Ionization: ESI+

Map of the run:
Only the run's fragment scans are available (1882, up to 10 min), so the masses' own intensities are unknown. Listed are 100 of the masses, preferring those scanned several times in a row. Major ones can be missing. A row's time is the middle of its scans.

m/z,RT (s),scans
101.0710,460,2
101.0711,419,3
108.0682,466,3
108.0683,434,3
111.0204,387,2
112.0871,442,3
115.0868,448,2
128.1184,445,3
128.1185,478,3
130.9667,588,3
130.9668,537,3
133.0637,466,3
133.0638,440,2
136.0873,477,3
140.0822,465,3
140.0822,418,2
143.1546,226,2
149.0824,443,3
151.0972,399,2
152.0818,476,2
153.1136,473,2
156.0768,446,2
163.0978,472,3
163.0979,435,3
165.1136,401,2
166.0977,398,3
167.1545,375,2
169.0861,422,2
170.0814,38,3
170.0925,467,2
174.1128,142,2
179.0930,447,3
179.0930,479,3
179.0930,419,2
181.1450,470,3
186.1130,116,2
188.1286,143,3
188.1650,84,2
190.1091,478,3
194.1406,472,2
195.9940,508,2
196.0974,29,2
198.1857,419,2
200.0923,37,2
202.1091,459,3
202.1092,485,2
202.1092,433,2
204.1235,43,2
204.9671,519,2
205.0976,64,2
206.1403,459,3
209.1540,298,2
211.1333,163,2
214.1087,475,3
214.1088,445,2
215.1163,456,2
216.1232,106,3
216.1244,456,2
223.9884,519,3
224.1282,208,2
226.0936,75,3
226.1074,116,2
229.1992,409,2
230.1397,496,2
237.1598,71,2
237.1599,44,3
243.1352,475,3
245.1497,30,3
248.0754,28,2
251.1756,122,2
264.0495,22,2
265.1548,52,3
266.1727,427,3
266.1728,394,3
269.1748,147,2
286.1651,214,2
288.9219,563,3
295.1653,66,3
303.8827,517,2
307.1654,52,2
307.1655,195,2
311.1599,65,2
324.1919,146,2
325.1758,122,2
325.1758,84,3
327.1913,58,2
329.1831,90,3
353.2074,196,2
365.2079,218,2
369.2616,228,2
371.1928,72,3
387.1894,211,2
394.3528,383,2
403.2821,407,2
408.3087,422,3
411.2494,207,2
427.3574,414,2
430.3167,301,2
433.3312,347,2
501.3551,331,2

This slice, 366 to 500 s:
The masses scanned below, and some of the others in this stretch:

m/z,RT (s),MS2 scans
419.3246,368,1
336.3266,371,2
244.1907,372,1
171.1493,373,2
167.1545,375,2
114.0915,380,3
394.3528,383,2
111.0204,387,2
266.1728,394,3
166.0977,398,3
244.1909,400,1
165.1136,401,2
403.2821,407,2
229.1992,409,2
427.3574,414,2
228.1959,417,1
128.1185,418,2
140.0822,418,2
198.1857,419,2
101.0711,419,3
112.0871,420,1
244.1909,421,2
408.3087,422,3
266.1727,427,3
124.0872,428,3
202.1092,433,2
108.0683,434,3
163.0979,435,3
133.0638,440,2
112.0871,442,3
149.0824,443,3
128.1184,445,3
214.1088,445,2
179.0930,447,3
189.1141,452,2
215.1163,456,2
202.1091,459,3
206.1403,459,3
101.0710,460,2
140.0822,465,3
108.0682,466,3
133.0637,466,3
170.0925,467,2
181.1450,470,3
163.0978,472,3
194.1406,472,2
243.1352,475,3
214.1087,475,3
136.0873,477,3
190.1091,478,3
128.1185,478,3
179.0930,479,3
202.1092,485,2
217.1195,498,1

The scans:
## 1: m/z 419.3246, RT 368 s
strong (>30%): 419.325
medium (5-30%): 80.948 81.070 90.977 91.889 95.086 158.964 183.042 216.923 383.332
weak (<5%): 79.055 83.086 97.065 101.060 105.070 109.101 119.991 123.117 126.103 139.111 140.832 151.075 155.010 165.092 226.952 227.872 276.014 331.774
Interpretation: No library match. No confident formula. Small ions: 165.092 C10H13O2+, 123.117 C9H15+, 109.101 C8H13+, 105.070 C8H9+, 101.060 C5H9O2+, 97.065 C6H9O+, 95.086 C7H11+, 83.086 C6H11+, 81.070 C6H9+, 79.055 C6H7+.

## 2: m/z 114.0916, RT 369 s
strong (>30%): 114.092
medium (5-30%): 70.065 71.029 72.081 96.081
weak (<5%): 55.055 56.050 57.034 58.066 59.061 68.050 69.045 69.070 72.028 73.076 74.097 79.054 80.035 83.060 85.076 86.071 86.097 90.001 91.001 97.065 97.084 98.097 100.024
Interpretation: The ion is C6H12NO+.
Fragment ions: m/z 55.055 C4H7+ loss of C2H5NO; m/z 56.050 C3H6N+ loss of C3H6O; m/z 57.034 C3H5O+ loss of C3H7N; m/z 58.066 C3H8N+ loss of C3H4O; m/z 68.050 C4H6N+ loss of C2H6O; m/z 69.070 C5H9+ loss of CH3NO; m/z 70.065 C4H8N+ loss of C2H4O; m/z 72.081 C4H10N+ loss of C2H2O; m/z 79.054 C6H7+ loss of H2O + NH3; m/z 86.097 C5H12N+ loss of CO; m/z 96.081 C6H10N+ loss of H2O; m/z 97.065 C6H9O+ loss of NH3; m/z 114.092 C6H12NO+ precursor

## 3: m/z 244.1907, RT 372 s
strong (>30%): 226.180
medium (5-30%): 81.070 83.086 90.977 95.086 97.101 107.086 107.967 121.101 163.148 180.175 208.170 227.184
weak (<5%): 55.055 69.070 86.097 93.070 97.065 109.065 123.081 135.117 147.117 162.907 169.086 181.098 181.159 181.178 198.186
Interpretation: Ion C13H26NO3+, likely [M+H]+ of C13H25NO3; structure open. Class: Fatty Acyls.
Fragment ions: m/z 69.070 C5H9+; m/z 81.070 C6H9+; m/z 83.086 C6H11+; m/z 95.086 C7H11+; m/z 97.101 C7H13+; m/z 107.086 C8H11+; m/z 121.101 C9H13+; m/z 163.148 C12H19+; m/z 180.175 C12H22N+ loss of CH2O2 + H2O; m/z 181.159 C12H21O+ loss of CH5NO2; m/z 208.170 C13H22NO+ loss of 2 H2O; m/z 226.180 C13H24NO2+ loss of H2O
Structure candidates for C13H25NO3 [M+H]+, most likely first: 13-amino-13-oxotridecanoic acid, NC(=O)CCCCCCCCCCCC(=O)O (in silico) (0.21); none of these (0.79)

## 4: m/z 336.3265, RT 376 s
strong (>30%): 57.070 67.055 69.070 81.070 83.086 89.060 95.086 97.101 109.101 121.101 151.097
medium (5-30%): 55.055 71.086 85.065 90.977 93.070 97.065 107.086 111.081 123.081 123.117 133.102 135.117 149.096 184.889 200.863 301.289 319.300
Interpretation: The ion is C22H42NO+.
Fragment ions: m/z 55.055 C4H7+; m/z 57.070 C4H9+; m/z 67.055 C5H7+; m/z 69.070 C5H9+; m/z 71.086 C5H11+; m/z 81.070 C6H9+; m/z 83.086 C6H11+; m/z 85.065 C5H9O+; m/z 93.070 C7H9+; m/z 95.086 C7H11+; m/z 97.065 C6H9O+; m/z 97.101 C7H13+; m/z 107.086 C8H11+; m/z 109.101 C8H13+; m/z 111.081 C7H11O+; m/z 121.101 C9H13+; m/z 123.081 C8H11O+; m/z 123.117 C9H15+; m/z 133.102 C10H13+; m/z 135.117 C10H15+; m/z 149.096 C10H13O+; m/z 301.289 C22H37+ loss of H2O + NH3; m/z 319.300 C22H39O+ loss of NH3

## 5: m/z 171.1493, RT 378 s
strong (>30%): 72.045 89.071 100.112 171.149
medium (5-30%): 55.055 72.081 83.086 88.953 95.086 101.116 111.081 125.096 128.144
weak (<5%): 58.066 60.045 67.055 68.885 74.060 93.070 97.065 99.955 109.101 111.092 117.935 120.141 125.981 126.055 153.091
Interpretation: Ion C9H19N2O+, likely [M+H]+ of C9H18N2O; structure open.
Fragment ions: m/z 55.055 C4H7+; m/z 58.066 C3H8N+; m/z 60.045 C2H6NO+; m/z 72.045 C3H6NO+ loss of C6H13N; m/z 72.081 C4H10N+ loss of C5H9NO; m/z 74.060 C3H8NO+ loss of C6H11N; m/z 83.086 C6H11+ loss of C3H8N2O; m/z 89.071 C3H9N2O+ loss of C6H10; m/z 93.070 C7H9+; m/z 95.086 C7H11+ loss of C2H8N2O; m/z 100.112 C6H14N+ loss of C3H5NO; m/z 109.101 C8H13+ loss of CH6N2O; m/z 111.081 C7H11O+ loss of C2H8N2; m/z 125.096 C8H13O+ loss of CH6N2; m/z 128.144 C8H18N+ loss of HNCO; m/z 171.149 C9H19N2O+ precursor
Structure candidates for C9H18N2O [M+H]+, most likely first: 3-amino-N-cyclohexylpropanamide, NCCC(=O)NC1CCCCC1 (0.04); 1-Cyclohexyl-3-ethylurea, CCNC(=O)NC1CCCCC1 (0.04); 2-amino-N-cyclohexylpropanamide, CC(N)C(=O)NC1CCCCC1 (0.03); none of these (0.89)

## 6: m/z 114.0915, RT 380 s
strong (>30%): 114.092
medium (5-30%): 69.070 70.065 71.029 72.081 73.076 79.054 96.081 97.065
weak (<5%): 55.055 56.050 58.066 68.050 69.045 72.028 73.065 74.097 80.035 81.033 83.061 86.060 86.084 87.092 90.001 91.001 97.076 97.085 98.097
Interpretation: The ion is C6H12NO+.
Fragment ions: m/z 55.055 C4H7+ loss of C2H5NO; m/z 56.050 C3H6N+ loss of C3H6O; m/z 58.066 C3H8N+ loss of C3H4O; m/z 68.050 C4H6N+ loss of C2H6O; m/z 69.070 C5H9+ loss of CH3NO; m/z 70.065 C4H8N+ loss of C2H4O; m/z 72.081 C4H10N+ loss of C2H2O; m/z 73.065 C4H9O+ loss of C2H3N; m/z 79.054 C6H7+ loss of H2O + NH3; m/z 86.060 C4H8NO+ loss of C2H4; m/z 96.081 C6H10N+ loss of H2O; m/z 97.065 C6H9O+ loss of NH3; m/z 114.092 C6H12NO+ precursor

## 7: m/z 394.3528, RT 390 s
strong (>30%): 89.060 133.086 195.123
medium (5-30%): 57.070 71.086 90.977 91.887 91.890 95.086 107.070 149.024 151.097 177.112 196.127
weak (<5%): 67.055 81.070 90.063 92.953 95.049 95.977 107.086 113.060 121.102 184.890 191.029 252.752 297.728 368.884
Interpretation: Ion C21H48NO5+, likely [M+NH4]+ of C21H44O5; structure open. Class: Organooxygen compounds.
Fragment ions: m/z 57.070 C4H9+; m/z 71.086 C5H11+; m/z 81.070 C6H9+; m/z 95.049 C6H7O+; m/z 95.086 C7H11+; m/z 107.070 C4H11O3+; m/z 151.097 C6H15O4+; m/z 195.123 C8H19O5+
Structure candidates for C21H44O5 [M+NH4]+, most likely first: 2-[2-[2-(2-tridecoxyethoxy)ethoxy]ethoxy]ethanol, CCCCCCCCCCCCCOCCOCCOCCOCCO (0.13); 2-[2-[2-(2-tridecan-7-yloxyethoxy)ethoxy]ethoxy]ethanol, CCCCCCC(CCCCCC)OCCOCCOCCOCCO (0.06); CCCCCCCCCCCC(C)OCCOCCOCCOCCO (in silico) (0.04); none of these (0.77)

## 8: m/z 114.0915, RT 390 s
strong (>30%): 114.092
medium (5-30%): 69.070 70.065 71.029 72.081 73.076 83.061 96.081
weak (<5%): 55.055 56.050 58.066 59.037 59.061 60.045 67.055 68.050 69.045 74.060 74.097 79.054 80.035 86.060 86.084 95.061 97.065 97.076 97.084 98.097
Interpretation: The ion is C6H12NO+.
Fragment ions: m/z 55.055 C4H7+ loss of C2H5NO; m/z 56.050 C3H6N+ loss of C3H6O; m/z 58.066 C3H8N+ loss of C3H4O; m/z 60.045 C2H6NO+ loss of C4H6; m/z 67.055 C5H7+ loss of CH5NO; m/z 68.050 C4H6N+ loss of C2H6O; m/z 69.070 C5H9+ loss of CH3NO; m/z 70.065 C4H8N+ loss of C2H4O; m/z 72.081 C4H10N+ loss of C2H2O; m/z 74.060 C3H8NO+ loss of C3H4; m/z 79.054 C6H7+ loss of H2O + NH3; m/z 86.060 C4H8NO+ loss of C2H4; m/z 96.081 C6H10N+ loss of H2O; m/z 97.065 C6H9O+ loss of NH3; m/z 114.092 C6H12NO+ precursor

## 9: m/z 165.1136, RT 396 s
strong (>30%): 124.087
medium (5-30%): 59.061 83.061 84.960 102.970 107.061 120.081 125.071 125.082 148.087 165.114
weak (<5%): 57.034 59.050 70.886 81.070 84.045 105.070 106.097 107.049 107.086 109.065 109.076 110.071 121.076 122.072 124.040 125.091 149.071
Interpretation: The ion is C8H13N4+.
Fragment ions: m/z 59.061 C2H7N2+; m/z 83.061 C4H7N2+ loss of C4H6N2; m/z 107.061 C6H7N2+ loss of C2H6N2; m/z 124.087 C6H10N3+ loss of C2H3N; m/z 125.082 C5H9N4+ loss of C3H4; m/z 148.087 C8H10N3+ loss of NH3; m/z 165.114 C8H13N4+ precursor

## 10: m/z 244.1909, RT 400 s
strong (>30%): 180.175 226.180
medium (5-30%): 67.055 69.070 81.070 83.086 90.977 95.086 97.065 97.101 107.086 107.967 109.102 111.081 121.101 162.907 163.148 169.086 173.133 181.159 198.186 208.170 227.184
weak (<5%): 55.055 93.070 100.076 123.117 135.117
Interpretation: Ion C13H26NO3+, likely [M+H]+ of C13H25NO3; structure open. Class: Fatty Acyls.
Fragment ions: m/z 55.055 C4H7+; m/z 67.055 C5H7+; m/z 69.070 C5H9+; m/z 81.070 C6H9+; m/z 83.086 C6H11+; m/z 93.070 C7H9+; m/z 95.086 C7H11+; m/z 97.065 C6H9O+; m/z 97.101 C7H13+; m/z 100.076 C5H10NO+; m/z 107.086 C8H11+; m/z 109.102 C8H13+; m/z 111.081 C7H11O+; m/z 121.101 C9H13+; m/z 123.117 C9H15+; m/z 135.117 C10H15+; m/z 163.148 C12H19+; m/z 173.133 C13H17+; m/z 180.175 C12H22N+ loss of CH2O2 + H2O; m/z 181.159 C12H21O+ loss of CH5NO2; m/z 198.186 C12H24NO+ loss of CH2O2; m/z 208.170 C13H22NO+ loss of 2 H2O; m/z 226.180 C13H24NO2+ loss of H2O
Structure candidates for C13H25NO3 [M+H]+, most likely first: 13-amino-13-oxotridecanoic acid, NC(=O)CCCCCCCCCCCC(=O)O (in silico) (0.21); none of these (0.79)

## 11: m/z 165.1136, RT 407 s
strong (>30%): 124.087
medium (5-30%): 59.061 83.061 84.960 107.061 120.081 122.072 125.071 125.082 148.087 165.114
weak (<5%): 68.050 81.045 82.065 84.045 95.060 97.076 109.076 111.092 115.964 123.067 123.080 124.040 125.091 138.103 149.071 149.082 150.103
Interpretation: The ion is C8H13N4+.
Fragment ions: m/z 59.061 C2H7N2+; m/z 83.061 C4H7N2+ loss of C4H6N2; m/z 107.061 C6H7N2+ loss of C2H6N2; m/z 122.072 C6H8N3+ loss of C2H5N; m/z 124.087 C6H10N3+ loss of C2H3N; m/z 125.082 C5H9N4+ loss of C3H4; m/z 148.087 C8H10N3+ loss of NH3; m/z 165.114 C8H13N4+ precursor

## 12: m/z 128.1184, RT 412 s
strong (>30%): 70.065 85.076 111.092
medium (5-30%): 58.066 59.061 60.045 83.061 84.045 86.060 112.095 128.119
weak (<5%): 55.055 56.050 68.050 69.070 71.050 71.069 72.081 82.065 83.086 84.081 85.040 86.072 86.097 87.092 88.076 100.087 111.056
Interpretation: The ion is C6H14N3+.
Fragment ions: m/z 58.066 C3H8N+ loss of C3H6N2; m/z 59.061 C2H7N2+ loss of C4H7N; m/z 70.065 C4H8N+ loss of C2H6N2; m/z 82.065 C5H8N+ loss of CH6N2; m/z 83.061 C4H7N2+ loss of C2H7N; m/z 84.081 C5H10N+ loss of CH4N2; m/z 85.076 C4H9N2+ loss of C2H5N; m/z 111.092 C6H11N2+ loss of NH3; m/z 128.119 C6H14N3+ precursor
Structure candidates for C6H13N3 [M+H]+, most likely first: 2-(2-methyl-4,5-dihydroimidazol-1-yl)ethanamine, CC1=NCCN1CCN (0.10); none of these (0.90)

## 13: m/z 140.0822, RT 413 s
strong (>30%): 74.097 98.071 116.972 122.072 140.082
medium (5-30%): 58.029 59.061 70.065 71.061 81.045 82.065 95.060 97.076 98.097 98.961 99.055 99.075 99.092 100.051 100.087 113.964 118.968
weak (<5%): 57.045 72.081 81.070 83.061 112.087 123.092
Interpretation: Ion C6H10N3O+, likely [M+H]+ of C6H9N3O; structure open.
Fragment ions: m/z 58.029 C2H4NO+ loss of C4H6N2; m/z 59.061 C2H7N2+ loss of C4H3NO; m/z 70.065 C4H8N+ loss of C2H2N2O; m/z 71.061 C3H7N2+ loss of C3H3NO; m/z 72.081 C4H10N+ loss of C2N2O; m/z 81.045 C4H5N2+ loss of C2H5NO; m/z 82.065 C5H8N+ loss of CH2N2O; m/z 83.061 C4H7N2+ loss of C2H3NO; m/z 95.060 C5H7N2+ loss of CH3NO; m/z 97.076 C5H9N2+ loss of HNCO; m/z 98.071 C4H8N3+ loss of C2H2O; m/z 99.055 C4H7N2O+ loss of C2H3N; m/z 100.051 C3H6N3O+ loss of C3H4; m/z 112.087 C5H10N3+ loss of CO; m/z 122.072 C6H8N3+ loss of H2O; m/z 140.082 C6H10N3O+ precursor

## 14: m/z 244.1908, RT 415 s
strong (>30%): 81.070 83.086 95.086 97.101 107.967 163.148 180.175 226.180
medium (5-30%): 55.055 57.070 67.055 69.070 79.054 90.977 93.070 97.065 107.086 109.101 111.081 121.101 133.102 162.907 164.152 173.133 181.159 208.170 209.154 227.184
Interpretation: The ion is C13H26NO3+. Class: Fatty Acyls.
Fragment ions: m/z 55.055 C4H7+; m/z 57.070 C4H9+; m/z 67.055 C5H7+; m/z 69.070 C5H9+; m/z 79.054 C6H7+; m/z 81.070 C6H9+; m/z 83.086 C6H11+; m/z 93.070 C7H9+; m/z 95.086 C7H11+; m/z 97.065 C6H9O+; m/z 97.101 C7H13+; m/z 107.086 C8H11+; m/z 109.101 C8H13+; m/z 111.081 C7H11O+; m/z 121.101 C9H13+; m/z 133.102 C10H13+; m/z 163.148 C12H19+; m/z 173.133 C13H17+; m/z 180.175 C12H22N+ loss of CH2O2 + H2O; m/z 181.159 C12H21O+ loss of CH5NO2; m/z 208.170 C13H22NO+ loss of 2 H2O; m/z 209.154 C13H21O2+ loss of H2O + NH3; m/z 226.180 C13H24NO2+ loss of H2O

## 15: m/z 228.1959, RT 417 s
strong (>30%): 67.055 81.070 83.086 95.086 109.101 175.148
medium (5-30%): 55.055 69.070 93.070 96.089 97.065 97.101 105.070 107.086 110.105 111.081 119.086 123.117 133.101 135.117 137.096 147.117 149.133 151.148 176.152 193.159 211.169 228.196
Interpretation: The ion is C13H26NO2+. Class: Fatty Acyls.
Fragment ions: m/z 55.055 C4H7+; m/z 67.055 C5H7+; m/z 69.070 C5H9+; m/z 81.070 C6H9+; m/z 83.086 C6H11+; m/z 93.070 C7H9+; m/z 95.086 C7H11+; m/z 97.065 C6H9O+; m/z 97.101 C7H13+; m/z 105.070 C8H9+; m/z 107.086 C8H11+; m/z 109.101 C8H13+; m/z 111.081 C7H11O+; m/z 119.086 C9H11+; m/z 123.117 C9H15+; m/z 133.101 C10H13+; m/z 135.117 C10H15+; m/z 147.117 C11H15+; m/z 149.133 C11H17+; m/z 151.148 C11H19+ loss of C2H7NO2; m/z 175.148 C13H19+ loss of 2 H2O + NH3; m/z 193.159 C13H21O+ loss of H2O + NH3; m/z 211.169 C13H23O2+ loss of NH3; m/z 228.196 C13H26NO2+ precursor

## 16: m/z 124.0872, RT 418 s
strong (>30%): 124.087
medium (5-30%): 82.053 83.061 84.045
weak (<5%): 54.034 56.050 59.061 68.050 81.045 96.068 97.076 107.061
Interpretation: The ion is C6H10N3+.
Fragment ions: m/z 54.034 C3H4N+ loss of C3H6N2; m/z 56.050 C3H6N+ loss of C3H4N2; m/z 68.050 C4H6N+ loss of C2H4N2; m/z 81.045 C4H5N2+ loss of C2H5N; m/z 83.061 C4H7N2+ loss of C2H3N; m/z 97.076 C5H9N2+ loss of HCN; m/z 107.061 C6H7N2+ loss of NH3; m/z 124.087 C6H10N3+ precursor

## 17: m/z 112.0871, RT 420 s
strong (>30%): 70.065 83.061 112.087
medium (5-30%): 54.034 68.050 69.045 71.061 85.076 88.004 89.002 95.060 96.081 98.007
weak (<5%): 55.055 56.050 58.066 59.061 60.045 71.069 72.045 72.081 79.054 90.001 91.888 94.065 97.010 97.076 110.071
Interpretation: Ion C5H10N3+, likely [M+H]+ of C5H9N3; structure open.
Fragment ions: m/z 54.034 C3H4N+ loss of C2H6N2; m/z 56.050 C3H6N+ loss of C2H4N2; m/z 58.066 C3H8N+ loss of C2H2N2; m/z 68.050 C4H6N+ loss of CH4N2; m/z 69.045 C3H5N2+ loss of C2H5N; m/z 70.065 C4H8N+ loss of CH2N2; m/z 71.061 C3H7N2+ loss of C2H3N; m/z 83.061 C4H7N2+ loss of CH3N; m/z 85.076 C4H9N2+ loss of HCN; m/z 95.060 C5H7N2+ loss of NH3; m/z 112.087 C5H10N3+ precursor

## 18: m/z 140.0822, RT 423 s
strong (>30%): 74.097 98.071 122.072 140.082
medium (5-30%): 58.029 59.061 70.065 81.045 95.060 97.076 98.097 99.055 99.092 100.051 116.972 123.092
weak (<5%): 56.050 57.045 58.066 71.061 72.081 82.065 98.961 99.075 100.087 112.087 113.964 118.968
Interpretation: Ion C6H10N3O+, likely [M+H]+ of C6H9N3O; structure open. Class: Organonitrogen compounds.
Fragment ions: m/z 56.050 C3H6N+ loss of C3H4N2O; m/z 57.045 C2H5N2+ loss of C4H5NO; m/z 58.029 C2H4NO+ loss of C4H6N2; m/z 59.061 C2H7N2+ loss of C4H3NO; m/z 70.065 C4H8N+ loss of C2H2N2O; m/z 71.061 C3H7N2+ loss of C3H3NO; m/z 81.045 C4H5N2+ loss of C2H5NO; m/z 82.065 C5H8N+ loss of CH2N2O; m/z 95.060 C5H7N2+ loss of CH3NO; m/z 97.076 C5H9N2+ loss of HNCO; m/z 98.071 C4H8N3+ loss of C2H2O; m/z 99.055 C4H7N2O+ loss of C2H3N; m/z 100.051 C3H6N3O+ loss of C3H4; m/z 122.072 C6H8N3+ loss of H2O; m/z 140.082 C6H10N3O+ precursor

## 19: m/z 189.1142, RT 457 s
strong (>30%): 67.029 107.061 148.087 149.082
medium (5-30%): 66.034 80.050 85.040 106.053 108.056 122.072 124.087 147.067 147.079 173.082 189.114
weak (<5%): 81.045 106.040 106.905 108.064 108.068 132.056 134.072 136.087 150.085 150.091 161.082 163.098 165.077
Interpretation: Tentative composition C10H13N4+.
Fragment ions: m/z 66.034 C4H4N+; m/z 67.029 C3H3N2+; m/z 80.050 C5H6N+; m/z 107.061 C6H7N2+ loss of C4H6N2; m/z 108.056 C5H6N3+ loss of C5H7N; m/z 122.072 C6H8N3+ loss of C4H5N; m/z 124.087 C6H10N3+ loss of C4H3N; m/z 147.067 C7H7N4+ loss of C3H6; m/z 148.087 C8H10N3+ loss of C2H3N; m/z 149.082 C7H9N4+ loss of C3H4; m/z 173.082 C9H9N4+ loss of CH4; m/z 189.114 C10H13N4+ precursor

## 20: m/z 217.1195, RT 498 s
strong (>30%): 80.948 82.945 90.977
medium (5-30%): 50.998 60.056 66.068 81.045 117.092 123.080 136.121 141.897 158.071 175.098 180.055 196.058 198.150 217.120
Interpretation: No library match. No confident formula. Small ions: 158.071 C9H8N3+, 123.080 C8H11O+, 117.092 C6H13O2+, 81.045 C4H5N2+.

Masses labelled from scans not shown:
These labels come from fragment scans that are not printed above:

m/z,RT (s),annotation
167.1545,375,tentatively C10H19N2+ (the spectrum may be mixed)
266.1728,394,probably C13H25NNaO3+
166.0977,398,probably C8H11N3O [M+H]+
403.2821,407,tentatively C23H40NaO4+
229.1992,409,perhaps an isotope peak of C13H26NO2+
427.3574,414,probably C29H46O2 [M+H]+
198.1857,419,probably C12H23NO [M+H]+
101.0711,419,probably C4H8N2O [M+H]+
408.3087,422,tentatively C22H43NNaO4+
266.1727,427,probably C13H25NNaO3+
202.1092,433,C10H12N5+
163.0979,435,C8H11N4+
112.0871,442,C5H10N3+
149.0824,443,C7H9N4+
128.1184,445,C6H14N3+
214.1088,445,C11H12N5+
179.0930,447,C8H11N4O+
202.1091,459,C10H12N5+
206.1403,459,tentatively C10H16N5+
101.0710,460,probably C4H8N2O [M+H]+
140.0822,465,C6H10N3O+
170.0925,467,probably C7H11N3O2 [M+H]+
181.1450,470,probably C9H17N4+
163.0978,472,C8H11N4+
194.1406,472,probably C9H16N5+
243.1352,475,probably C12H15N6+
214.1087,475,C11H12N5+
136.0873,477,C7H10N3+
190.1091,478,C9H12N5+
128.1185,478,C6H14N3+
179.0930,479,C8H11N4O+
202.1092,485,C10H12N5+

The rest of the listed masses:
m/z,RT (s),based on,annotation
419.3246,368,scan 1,unknown
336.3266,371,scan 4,C22H42NO+
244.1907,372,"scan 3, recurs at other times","probably C13H25NO3 [M+H]+ (perhaps background, or a peak's tail)"
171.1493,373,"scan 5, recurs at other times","probably C9H18N2O [M+H]+ (perhaps background, or a peak's tail)"
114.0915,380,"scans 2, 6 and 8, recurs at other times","C6H12NO+ (perhaps background, or a peak's tail)"
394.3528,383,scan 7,"probably C21H44O5 [M+NH4]+, in a PEG-type series, so probably a contaminant"
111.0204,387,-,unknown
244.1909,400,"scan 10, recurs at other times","probably C13H25NO3 [M+H]+ (perhaps background, or a peak's tail)"
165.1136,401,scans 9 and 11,C8H13N4+
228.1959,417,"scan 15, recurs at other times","C13H26NO2+ (perhaps background, or a peak's tail)"
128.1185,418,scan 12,C6H14N3+
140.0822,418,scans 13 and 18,probably C6H9N3O [M+H]+
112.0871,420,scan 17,probably C5H9N3 [M+H]+
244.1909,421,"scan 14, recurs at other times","C13H26NO3+ (perhaps background, or a peak's tail)"
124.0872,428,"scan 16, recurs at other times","C6H10N3+ (perhaps background, or a peak's tail)"
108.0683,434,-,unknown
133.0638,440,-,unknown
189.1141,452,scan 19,tentatively C10H13N4+
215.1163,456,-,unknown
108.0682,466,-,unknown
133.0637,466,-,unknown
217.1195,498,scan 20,unknown